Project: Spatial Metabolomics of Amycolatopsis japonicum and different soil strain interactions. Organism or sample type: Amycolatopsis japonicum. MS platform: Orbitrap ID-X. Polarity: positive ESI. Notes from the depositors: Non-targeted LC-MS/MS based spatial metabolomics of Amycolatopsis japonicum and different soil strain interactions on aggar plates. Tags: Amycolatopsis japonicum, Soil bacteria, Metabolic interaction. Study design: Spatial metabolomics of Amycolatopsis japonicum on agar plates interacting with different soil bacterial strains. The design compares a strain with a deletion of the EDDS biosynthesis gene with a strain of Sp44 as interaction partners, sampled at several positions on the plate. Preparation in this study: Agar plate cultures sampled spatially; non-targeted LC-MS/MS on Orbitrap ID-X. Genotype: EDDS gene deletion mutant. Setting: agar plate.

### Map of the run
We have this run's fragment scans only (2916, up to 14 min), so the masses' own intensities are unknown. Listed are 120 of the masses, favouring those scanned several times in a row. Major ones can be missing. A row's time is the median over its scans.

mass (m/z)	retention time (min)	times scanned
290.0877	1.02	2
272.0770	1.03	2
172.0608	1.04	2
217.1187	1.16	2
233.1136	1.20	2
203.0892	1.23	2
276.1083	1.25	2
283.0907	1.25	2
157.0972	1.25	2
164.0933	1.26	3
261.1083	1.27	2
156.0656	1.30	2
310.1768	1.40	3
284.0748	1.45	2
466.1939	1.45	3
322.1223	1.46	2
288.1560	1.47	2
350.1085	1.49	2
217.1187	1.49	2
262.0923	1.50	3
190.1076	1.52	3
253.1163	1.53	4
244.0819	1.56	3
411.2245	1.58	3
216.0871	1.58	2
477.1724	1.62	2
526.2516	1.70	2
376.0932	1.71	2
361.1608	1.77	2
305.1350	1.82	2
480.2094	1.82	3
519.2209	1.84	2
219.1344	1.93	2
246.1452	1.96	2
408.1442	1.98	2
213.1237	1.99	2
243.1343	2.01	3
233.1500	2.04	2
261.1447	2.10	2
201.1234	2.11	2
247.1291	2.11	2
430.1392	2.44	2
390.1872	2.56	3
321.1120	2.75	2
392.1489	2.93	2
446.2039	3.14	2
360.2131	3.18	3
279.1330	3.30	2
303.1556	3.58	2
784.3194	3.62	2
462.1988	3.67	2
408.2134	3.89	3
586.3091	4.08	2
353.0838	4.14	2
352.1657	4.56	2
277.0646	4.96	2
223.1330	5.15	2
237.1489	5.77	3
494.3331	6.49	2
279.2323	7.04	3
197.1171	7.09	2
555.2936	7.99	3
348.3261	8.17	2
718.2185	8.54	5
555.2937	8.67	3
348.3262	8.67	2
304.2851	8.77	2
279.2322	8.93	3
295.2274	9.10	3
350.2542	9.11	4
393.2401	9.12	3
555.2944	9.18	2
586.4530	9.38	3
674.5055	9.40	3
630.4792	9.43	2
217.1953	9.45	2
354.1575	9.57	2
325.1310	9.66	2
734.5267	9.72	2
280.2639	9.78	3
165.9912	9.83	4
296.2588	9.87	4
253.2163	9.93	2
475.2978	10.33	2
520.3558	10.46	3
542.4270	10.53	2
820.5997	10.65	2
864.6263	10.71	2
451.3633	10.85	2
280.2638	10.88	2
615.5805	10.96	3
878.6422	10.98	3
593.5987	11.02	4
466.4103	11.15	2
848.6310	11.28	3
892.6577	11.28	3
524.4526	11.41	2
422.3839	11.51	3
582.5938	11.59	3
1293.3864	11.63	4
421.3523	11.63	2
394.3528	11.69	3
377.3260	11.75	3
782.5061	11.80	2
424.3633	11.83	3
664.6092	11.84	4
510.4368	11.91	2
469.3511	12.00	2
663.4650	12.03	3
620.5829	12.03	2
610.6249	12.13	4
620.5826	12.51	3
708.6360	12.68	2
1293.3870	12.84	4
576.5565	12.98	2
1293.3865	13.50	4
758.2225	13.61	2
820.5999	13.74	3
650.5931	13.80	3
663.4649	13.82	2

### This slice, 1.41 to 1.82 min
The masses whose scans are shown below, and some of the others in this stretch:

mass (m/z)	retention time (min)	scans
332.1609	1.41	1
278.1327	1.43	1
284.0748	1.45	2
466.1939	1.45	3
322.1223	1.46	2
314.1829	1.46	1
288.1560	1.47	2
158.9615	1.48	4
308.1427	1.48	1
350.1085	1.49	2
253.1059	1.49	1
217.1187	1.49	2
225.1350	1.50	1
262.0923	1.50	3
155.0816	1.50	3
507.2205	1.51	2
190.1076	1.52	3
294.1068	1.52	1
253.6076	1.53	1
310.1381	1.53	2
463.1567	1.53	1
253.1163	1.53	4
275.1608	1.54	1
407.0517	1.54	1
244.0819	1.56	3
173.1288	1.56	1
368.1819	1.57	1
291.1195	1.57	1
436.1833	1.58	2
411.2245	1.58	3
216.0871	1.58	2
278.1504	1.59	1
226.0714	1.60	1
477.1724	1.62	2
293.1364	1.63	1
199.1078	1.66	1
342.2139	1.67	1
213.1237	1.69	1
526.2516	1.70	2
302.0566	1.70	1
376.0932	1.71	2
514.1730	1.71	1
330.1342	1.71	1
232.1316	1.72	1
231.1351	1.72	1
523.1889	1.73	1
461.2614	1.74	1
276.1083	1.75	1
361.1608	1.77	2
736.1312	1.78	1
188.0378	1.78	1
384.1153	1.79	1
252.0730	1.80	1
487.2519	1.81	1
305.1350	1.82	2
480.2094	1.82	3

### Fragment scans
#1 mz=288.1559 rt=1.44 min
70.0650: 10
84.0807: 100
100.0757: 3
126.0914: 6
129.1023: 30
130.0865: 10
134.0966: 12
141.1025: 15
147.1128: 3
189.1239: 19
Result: Peaks explained: 189.1239 C8H17N2O3+, 141.1025 C7H13N2O+, 129.1023 C6H13N2O+, 84.0807 C5H10N+. Ion C12H22N3O5+, likely [M+H]+ of C12H21N3O5; structure open. Class: Carboxylic acids and derivatives.
Ranked candidates for C12H21N3O5 [M+H]+: 15% CC(=O)NCC(=O)NCCCCC(NC(C)=O)C(=O)O (in silico); 4% CC(=O)NCCCCC(NC(=O)CNC(C)=O)C(=O)O (in silico); 81% something else

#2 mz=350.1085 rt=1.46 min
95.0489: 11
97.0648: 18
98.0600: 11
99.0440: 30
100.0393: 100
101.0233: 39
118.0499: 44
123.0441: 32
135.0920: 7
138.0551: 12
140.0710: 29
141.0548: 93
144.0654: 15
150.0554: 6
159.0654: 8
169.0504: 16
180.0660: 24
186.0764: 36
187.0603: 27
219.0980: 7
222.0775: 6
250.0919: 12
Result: Assigned product ions: 141.0548 C7H9O3+, 118.0499 C4H8NO3+, 100.0393 C4H6NO2+. The ion is C13H20NO10+. Class: Carboxylic acids and derivatives.

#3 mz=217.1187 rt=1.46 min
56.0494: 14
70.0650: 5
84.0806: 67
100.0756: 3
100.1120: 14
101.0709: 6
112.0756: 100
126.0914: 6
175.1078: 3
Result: Assigned product ions: 112.0756 C6H10NO+, 100.1120 C6H14N+, 84.0806 C5H10N+. Ion C9H17N2O4+, likely [M+H]+ of C9H16N2O4; structure open.
Ranked candidates for C9H16N2O4 [M+H]+: 15% 2-acetamido-6-formamidohexanoic acid, CC(=O)NC(CCCCNC=O)C(=O)O (in silico); 3% 2,5-Bis(acetylamino)pentanoic acid, CC(=O)NCCCC(NC(C)=O)C(=O)O; 3% 6-acetamido-2-formamidohexanoic acid, CC(=O)NCCCCC(NC=O)C(=O)O; 79% something else

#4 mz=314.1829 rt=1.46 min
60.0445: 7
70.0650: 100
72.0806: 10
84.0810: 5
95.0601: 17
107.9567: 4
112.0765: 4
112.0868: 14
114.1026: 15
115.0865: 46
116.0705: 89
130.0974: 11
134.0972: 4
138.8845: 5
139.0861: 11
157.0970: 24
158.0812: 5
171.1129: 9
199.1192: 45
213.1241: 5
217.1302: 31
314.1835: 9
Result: Peaks explained: 217.1302 C8H17N4O3+, 199.1192 C8H15N4O2+, 157.0970 C7H13N2O2+, 116.0705 C5H10NO2+, 115.0865 C5H11N2O+, 70.0650 C4H8N+. Ion C13H24N5O4+, likely [M+H]+ of C13H23N5O4; structure open.
Ranked candidates for C13H23N5O4 [M+H]+: 21% CC(=O)NC(CCCNC(=N)N)C(=O)N1CCCC1C(=O)O (in silico); 79% something else

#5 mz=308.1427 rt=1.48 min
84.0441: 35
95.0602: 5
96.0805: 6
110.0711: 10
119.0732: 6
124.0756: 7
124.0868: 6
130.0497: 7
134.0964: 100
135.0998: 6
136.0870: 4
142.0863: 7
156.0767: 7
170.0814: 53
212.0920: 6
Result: Small ions: 156.0767 C6H10N3O2+, 142.0863 C7H12NO2+, 134.0964 C9H12N+, 110.0711 C5H8N3+, 84.0441 C4H6NO+. Often a marker: 84.0441 (glutamate or glutamine fragment); isomers are possible.

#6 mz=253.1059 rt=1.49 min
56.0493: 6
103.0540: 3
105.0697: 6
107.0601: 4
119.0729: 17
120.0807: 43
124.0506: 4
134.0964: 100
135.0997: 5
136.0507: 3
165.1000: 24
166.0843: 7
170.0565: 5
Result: Ranked ion formulas (unconfirmed): C7H18N4O4P+ 0.09. Small ions: 134.0964 C9H12N+, 120.0807 C8H10N+, 105.0697 C8H9+, 56.0493 C3H6N+. Often a marker: 120.0807 (phenylalanine immonium); isomers are possible.

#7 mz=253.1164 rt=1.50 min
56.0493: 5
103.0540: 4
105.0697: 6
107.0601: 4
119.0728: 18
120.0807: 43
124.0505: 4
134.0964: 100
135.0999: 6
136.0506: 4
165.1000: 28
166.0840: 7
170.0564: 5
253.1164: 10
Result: Ion C10H18N2NaO4+, likely [M+Na]+ of C10H18N2O4; structure open. A better scan would help confirm this.
Ranked candidates for C10H18N2O4 [M+Na]+: 38% N,N'-Diacetyl-lysine, CC(=O)NCCCCC(NC(C)=O)C(=O)O; 62% something else

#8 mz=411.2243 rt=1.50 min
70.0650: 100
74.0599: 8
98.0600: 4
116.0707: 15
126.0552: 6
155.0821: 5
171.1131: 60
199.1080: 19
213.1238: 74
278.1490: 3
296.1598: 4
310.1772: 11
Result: Assigned ions: 213.1238 C10H17N2O3+, 70.0650 C4H8N+. Ion C19H31N4O6+, likely [M+H]+ of C19H30N4O6; structure open. Class: Polypeptides.
Ranked candidates for C19H30N4O6 [M+H]+: 22% CC(O)C(N)C(=O)N1CCCC1C(=O)N1CCCC1C(=O)N1CCCC1C(=O)O (in silico); 78% something else

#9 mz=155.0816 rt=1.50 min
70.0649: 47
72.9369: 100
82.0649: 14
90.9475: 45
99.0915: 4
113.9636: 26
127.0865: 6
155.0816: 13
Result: Assigned ions: 127.0865 C6H11N2O+, 82.0649 C5H8N+, 70.0649 C4H8N+. Best ion formula, uncertain: C7H11N2O2+. Some main peaks are unassigned, so the spectrum may be mixed.

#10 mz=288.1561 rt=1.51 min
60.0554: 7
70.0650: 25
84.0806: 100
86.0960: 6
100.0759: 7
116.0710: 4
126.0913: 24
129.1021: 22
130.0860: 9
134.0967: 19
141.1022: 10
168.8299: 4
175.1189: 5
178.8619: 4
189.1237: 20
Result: Peaks explained: 189.1237 C8H17N2O3+, 134.0967 C9H12N+, 129.1021 C6H13N2O+, 126.0913 C7H12NO+, 84.0806 C5H10N+, 70.0650 C4H8N+. Ion C12H22N3O5+, likely [M+H]+ of C12H21N3O5; structure open.
Ranked candidates for C12H21N3O5 [M+H]+: 15% CC(=O)NCC(=O)NCCCCC(NC(C)=O)C(=O)O (in silico); 4% CC(=O)NCCCCC(NC(=O)CNC(C)=O)C(=O)O (in silico); 81% something else

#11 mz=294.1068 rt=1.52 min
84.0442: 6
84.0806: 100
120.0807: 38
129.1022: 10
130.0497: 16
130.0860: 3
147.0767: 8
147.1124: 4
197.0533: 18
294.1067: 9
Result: Ion C11H17N3NaO5+, likely [M+Na]+ of C11H17N3O5; structure open. Another ion of the same compound would help confirm this.

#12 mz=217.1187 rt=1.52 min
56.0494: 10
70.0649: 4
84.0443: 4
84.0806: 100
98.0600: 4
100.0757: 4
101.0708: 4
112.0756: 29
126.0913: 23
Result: Assigned product ions: 112.0756 C6H10NO+, 84.0806 C5H10N+. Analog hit: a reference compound | C=CC(=O)NC(=O)C1CCCCN1 | [M+H]+ | delta +34.0055 | +H2O2. (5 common, 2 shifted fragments) So [M+H]+ of C9H16N2O4. The scaffold is a hypothesis.

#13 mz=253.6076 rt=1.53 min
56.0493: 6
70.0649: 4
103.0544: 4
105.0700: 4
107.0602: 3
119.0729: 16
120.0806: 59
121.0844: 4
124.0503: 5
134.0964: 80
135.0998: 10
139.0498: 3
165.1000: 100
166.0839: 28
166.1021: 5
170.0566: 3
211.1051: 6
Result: No annotation.

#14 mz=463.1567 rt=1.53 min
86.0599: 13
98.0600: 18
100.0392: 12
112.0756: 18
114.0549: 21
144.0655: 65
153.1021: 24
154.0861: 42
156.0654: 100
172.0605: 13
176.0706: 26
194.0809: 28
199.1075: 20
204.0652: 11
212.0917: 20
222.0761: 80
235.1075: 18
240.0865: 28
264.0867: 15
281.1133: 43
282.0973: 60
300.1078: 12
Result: Fragments: 282.0973 C13H16NO6+, 222.0761 C11H12NO4+, 156.0654 C7H10NO3+, 144.0655 C6H10NO3+. Ion C18H27N2O12+, likely [M+H]+ of C18H26N2O12; structure open.

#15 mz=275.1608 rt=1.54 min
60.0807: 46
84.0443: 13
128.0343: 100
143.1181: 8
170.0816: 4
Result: Fragment formulas: 143.1181 C7H15N2O+, 128.0343 C5H6NO3+, 84.0443 C4H6NO+, 60.0807 C3H10N+. Best ion formula, uncertain: C12H23N2O5+.

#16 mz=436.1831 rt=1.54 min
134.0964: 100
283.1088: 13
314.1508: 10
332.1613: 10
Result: Ranked ion formulas (unconfirmed): C17H31N3O8P+ 0.10. Small ions: 134.0964 C9H12N+.

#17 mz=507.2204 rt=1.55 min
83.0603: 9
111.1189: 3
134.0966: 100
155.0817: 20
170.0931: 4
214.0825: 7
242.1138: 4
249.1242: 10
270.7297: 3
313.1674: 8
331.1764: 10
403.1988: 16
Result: Small ions: 155.0817 C7H11N2O2+, 134.0966 C9H12N+, 83.0603 C4H7N2+.

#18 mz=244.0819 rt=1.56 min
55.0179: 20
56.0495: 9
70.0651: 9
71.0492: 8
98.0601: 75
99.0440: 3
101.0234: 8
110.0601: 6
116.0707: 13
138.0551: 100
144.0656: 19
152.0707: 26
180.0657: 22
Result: Peaks explained: 152.0707 C8H10NO2+, 138.0551 C7H8NO2+, 98.0601 C5H8NO+. [M+H-H2O]+ of C10H15NO7; best candidate, uncertain: 2-(3-carboxypropanoylamino)hexanedioic acid, O=C(O)CCCC(NC(=O)CCC(=O)O)C(=O)O. Class: Carboxylic acids and derivatives.
Ranked candidates: 60% 2-(3-carboxypropanoylamino)hexanedioic acid, O=C(O)CCCC(NC(=O)CCC(=O)O)C(=O)O as [M+H-H2O]+; 4% 2-(2,5-dioxopyrrolidin-1-yl)hexanedioic acid, O=C(O)CCCC(C(=O)O)N1C(=O)CCC1=O as [M+H]+; 36% something else

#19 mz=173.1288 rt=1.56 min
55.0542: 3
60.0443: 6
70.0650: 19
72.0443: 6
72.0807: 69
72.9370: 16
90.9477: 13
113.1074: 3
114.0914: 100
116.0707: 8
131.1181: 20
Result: The precursor loses C2H2O (ketene) to 131.1181. C8H16N2O2, [M+H]+: N-(4-acetamidobutyl)acetamide or an isomer (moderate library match). CC(=O)NCCCCNC(C)=O

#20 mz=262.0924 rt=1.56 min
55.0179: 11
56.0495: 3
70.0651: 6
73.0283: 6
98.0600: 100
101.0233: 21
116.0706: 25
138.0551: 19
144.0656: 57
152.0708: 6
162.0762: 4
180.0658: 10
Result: Comes out with scan 18, and together they fit one molecule, C10H15NO7, as [M+H-H2O]+ there and [M+H]+ here. That would make the ion C10H16NO7+.

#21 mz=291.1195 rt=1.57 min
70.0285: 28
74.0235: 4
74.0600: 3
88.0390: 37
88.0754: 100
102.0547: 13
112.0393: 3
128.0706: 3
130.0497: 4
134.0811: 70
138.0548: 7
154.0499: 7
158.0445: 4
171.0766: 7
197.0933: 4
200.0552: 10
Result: Assigned ions: 200.0552 C8H10NO5+, 134.0811 C5H12NO3+, 102.0547 C4H8NO2+, 88.0754 C4H10NO+, 88.0390 C3H6NO2+, 70.0285 C3H4NO+. Ion C11H19N2O7+, likely [M+H]+ of C11H18N2O7; structure open. Class: Carboxylic acids and derivatives.

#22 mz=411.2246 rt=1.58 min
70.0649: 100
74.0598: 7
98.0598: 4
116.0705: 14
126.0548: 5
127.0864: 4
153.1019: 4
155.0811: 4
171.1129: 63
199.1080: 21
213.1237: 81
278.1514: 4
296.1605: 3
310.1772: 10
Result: Fragment formulas: 213.1237 C10H17N2O3+, 199.1080 C9H15N2O3+, 171.1129 C8H15N2O2+, 70.0649 C4H8N+. Ion C19H31N4O6+, likely [M+H]+ of C19H30N4O6; structure open. Class: Polypeptides.
Ranked candidates for C19H30N4O6 [M+H]+: 22% CC(O)C(N)C(=O)N1CCCC1C(=O)N1CCCC1C(=O)N1CCCC1C(=O)O (in silico); 78% something else

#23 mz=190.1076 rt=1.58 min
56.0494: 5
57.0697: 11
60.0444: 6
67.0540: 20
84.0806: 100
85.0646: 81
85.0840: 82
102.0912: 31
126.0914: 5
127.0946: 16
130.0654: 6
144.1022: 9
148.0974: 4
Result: Peaks explained: 144.1022 C7H14NO2+, 102.0912 C5H12NO+, 85.0646 C5H9O+, 84.0806 C5H10N+, 67.0540 C5H7+, 57.0697 C4H9+. The ion is C8H16NO4+.

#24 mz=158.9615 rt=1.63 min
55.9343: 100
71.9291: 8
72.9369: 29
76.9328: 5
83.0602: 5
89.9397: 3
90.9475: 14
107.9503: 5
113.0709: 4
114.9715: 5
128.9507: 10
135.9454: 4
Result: Reads as salt cluster ion.

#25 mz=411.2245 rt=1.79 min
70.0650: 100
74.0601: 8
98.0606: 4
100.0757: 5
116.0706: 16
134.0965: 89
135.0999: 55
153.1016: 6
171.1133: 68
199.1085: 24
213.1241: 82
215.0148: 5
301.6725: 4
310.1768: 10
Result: Assigned product ions: 213.1241 C10H17N2O3+, 171.1133 C8H15N2O2+, 134.0965 C9H12N+, 70.0650 C4H8N+. Ion C19H31N4O6+, likely [M+H]+ of C19H30N4O6; structure open. Class: Polypeptides.
Ranked candidates for C19H30N4O6 [M+H]+: 22% CC(O)C(N)C(=O)N1CCCC1C(=O)N1CCCC1C(=O)N1CCCC1C(=O)O (in silico); 78% something else

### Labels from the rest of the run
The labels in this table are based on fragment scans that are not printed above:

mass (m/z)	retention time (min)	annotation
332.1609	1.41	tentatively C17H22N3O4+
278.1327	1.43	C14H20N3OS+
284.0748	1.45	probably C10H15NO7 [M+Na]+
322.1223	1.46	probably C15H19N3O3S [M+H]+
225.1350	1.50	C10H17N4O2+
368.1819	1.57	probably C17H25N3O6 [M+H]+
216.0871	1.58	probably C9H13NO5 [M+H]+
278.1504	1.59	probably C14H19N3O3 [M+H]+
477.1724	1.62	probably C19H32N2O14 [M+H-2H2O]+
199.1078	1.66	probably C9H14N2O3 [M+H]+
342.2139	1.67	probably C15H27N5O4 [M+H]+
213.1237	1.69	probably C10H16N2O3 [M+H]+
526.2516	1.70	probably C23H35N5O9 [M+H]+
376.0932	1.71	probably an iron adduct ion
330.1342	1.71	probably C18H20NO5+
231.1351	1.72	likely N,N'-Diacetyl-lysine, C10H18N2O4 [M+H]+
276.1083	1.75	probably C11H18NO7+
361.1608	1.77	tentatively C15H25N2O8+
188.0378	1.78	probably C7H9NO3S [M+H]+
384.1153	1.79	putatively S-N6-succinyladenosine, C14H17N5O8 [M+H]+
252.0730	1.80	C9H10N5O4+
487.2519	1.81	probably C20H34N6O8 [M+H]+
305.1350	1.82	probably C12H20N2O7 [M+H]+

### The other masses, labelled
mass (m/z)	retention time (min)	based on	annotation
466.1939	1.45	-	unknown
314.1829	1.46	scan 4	probably C13H23N5O4 [M+H]+
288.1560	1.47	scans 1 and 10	probably C12H21N3O5 [M+H]+
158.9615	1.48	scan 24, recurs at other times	probably a salt cluster ion (perhaps background, or a peak's tail)
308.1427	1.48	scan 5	unknown
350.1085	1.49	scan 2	C13H20NO10+
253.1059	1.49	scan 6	unknown
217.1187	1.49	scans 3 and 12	probably C9H16N2O4 [M+H]+
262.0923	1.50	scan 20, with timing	probably [M+H]+ of the molecule that gives 244.0819 (tentatively 2-(3-carboxypropanoylamino)hexanedioic acid)
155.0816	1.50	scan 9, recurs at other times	tentatively C7H11N2O2+ (the spectrum may be mixed) (perhaps background, or a peak's tail)
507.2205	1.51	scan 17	unknown
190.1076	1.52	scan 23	C8H16NO4+
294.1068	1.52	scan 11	probably C11H17N3O5 [M+Na]+
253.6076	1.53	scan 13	unknown
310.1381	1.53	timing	probably [M+Na]+ of the molecule that gives 288.1560 (C12H21N3O5)
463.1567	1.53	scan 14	probably C18H26N2O12 [M+H]+
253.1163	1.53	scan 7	probably C10H18N2O4 [M+Na]+
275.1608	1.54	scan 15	tentatively C12H23N2O5+
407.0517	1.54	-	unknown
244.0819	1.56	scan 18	tentatively 2-(3-carboxypropanoylamino)hexanedioic acid, C10H15NO7 [M+H-H2O]+
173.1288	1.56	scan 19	tentatively N-(4-acetamidobutyl)acetamide or an isomer, C8H16N2O2 [M+H]+
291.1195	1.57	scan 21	probably C11H18N2O7 [M+H]+
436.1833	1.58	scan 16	unknown
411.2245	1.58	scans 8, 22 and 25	probably C19H30N4O6 [M+H]+
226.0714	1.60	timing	probably [M+H-2H2O]+ of the molecule that gives 244.0819 (tentatively 2-(3-carboxypropanoylamino)hexanedioic acid)
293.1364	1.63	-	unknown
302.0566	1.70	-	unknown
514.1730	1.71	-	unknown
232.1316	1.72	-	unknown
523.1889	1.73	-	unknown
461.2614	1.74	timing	probably [2M+H]+ of the molecule that gives 231.1351 (likely N,N'-Diacetyl-lysine)
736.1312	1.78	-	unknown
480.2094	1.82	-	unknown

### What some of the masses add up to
- At 1.47 min, 2 masses probably come from one molecule, C12H21N3O5: 288.1560 [M+H]+ and 310.1381 [M+Na]+.
- At 1.56 min, 3 masses probably come from one molecule, tentatively 2-(3-carboxypropanoylamino)hexanedioic acid (C10H15NO7): 244.0819 [M+H-H2O]+, 262.0923 [M+H]+ and 226.0714 [M+H-2H2O]+.
- At 1.72 min, 2 masses probably come from one molecule, likely N,N'-Diacetyl-lysine (C10H18N2O4): 231.1351 [M+H]+ and 461.2614 [2M+H]+.